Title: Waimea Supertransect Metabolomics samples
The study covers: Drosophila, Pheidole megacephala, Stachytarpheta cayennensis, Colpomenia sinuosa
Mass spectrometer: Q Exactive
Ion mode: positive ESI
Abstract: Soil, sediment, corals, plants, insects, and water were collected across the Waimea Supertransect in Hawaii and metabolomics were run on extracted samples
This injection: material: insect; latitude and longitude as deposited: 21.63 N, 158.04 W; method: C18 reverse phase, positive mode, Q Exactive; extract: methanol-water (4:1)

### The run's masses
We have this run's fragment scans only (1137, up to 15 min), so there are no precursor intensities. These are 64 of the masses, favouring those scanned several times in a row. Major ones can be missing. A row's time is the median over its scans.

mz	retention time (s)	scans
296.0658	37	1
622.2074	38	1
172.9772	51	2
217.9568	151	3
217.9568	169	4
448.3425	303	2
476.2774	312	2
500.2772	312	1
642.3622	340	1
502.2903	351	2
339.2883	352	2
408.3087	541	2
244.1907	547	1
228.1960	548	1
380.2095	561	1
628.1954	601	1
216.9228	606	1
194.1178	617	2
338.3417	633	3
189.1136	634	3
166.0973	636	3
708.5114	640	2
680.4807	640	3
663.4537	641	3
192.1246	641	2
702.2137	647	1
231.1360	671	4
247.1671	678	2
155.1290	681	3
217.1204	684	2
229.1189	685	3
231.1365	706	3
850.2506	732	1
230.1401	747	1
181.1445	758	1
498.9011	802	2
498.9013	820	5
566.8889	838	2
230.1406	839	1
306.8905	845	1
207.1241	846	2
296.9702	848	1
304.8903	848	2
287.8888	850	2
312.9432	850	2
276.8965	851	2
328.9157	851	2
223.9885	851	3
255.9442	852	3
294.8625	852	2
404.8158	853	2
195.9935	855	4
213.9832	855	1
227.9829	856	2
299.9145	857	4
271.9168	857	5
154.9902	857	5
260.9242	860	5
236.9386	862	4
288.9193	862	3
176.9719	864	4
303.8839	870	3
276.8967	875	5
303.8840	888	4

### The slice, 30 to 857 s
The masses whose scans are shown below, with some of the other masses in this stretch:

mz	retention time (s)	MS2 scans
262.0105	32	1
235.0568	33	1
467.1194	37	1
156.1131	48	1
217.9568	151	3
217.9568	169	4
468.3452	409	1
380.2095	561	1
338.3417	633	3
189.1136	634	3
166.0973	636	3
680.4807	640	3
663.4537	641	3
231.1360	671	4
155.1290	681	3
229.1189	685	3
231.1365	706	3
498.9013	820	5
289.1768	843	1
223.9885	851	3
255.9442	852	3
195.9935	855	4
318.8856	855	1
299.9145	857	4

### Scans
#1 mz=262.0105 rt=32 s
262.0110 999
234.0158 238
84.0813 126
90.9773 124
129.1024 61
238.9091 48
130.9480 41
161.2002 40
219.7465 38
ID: Neutral losses: CO to 234.0158. No confident formula. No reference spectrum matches.

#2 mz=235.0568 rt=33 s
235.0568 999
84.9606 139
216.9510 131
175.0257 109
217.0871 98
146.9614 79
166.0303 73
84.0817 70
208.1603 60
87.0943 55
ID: Ion formula probably C7H11N2O7+. This scan alone may not settle the call.

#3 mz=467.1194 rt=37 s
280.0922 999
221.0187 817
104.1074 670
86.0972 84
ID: By mass alone: 104.1074 C5H14NO+, 86.0972 C5H12N+. No confident formula. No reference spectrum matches.

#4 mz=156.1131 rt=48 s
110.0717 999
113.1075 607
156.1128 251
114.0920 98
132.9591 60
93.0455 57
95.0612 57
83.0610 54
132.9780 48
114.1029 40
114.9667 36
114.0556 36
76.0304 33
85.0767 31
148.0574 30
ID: Neutral losses: HNCO to 113.1075, C2H6O to 110.0717. Likely formula C7H13N3O ([M+H]+, ion C7H14N3O+). (p = 0.81)

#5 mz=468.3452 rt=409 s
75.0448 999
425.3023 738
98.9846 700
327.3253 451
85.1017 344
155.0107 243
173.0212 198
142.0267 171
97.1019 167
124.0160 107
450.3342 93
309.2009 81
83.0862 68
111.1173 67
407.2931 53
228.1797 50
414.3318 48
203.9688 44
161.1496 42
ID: Tentatively the lipid LPE O-18:0 (C23H50NO6P, [M+H]+). (p = 0.68)

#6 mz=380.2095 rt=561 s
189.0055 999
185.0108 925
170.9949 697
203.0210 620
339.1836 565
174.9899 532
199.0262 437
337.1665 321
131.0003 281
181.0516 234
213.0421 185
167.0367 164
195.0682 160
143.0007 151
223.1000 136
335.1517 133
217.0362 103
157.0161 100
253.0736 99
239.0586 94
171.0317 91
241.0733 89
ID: Reads as metal adduct ion. (p = 0.87)

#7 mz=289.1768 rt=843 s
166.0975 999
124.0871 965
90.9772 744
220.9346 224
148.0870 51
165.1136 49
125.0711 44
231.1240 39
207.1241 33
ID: By mass alone: 148.0870 C8H10N3+, 124.0871 C6H10N3+. No confident formula. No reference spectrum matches.

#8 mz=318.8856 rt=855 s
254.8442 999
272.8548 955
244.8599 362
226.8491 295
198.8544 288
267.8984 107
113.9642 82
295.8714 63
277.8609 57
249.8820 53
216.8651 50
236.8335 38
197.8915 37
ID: Reads as inorganic or metal-containing ion. (p = 0.80)

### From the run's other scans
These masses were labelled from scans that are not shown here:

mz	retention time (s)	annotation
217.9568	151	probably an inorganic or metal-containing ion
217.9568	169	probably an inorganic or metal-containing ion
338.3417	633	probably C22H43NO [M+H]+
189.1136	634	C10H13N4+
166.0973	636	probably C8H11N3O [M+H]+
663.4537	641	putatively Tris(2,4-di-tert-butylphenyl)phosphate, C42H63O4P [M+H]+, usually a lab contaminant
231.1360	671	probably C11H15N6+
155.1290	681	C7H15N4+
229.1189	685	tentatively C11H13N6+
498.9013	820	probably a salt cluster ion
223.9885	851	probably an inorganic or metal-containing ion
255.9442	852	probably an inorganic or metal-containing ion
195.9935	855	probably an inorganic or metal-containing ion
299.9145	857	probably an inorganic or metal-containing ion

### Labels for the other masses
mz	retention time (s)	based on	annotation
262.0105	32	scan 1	not assigned
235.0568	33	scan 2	tentatively C7H11N2O7+
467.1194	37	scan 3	not assigned
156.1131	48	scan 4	probably C7H13N3O [M+H]+
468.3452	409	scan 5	tentatively LPE O-18:0, C23H50NO6P [M+H]+
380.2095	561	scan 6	probably a metal adduct ion
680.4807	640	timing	probably [M+NH4]+ of the molecule that gives 663.4537 (putatively Tris(2,4-di-tert-butylphenyl)phosphate), usually a lab contaminant
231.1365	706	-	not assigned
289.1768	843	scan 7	not assigned
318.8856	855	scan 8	probably an inorganic or metal-containing ion

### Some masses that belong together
- At 641 s, 2 masses probably come from one molecule, putatively Tris(2,4-di-tert-butylphenyl)phosphate (C42H63O4P), usually a lab contaminant: 663.4537 [M+H]+ and 680.4807 [M+NH4]+.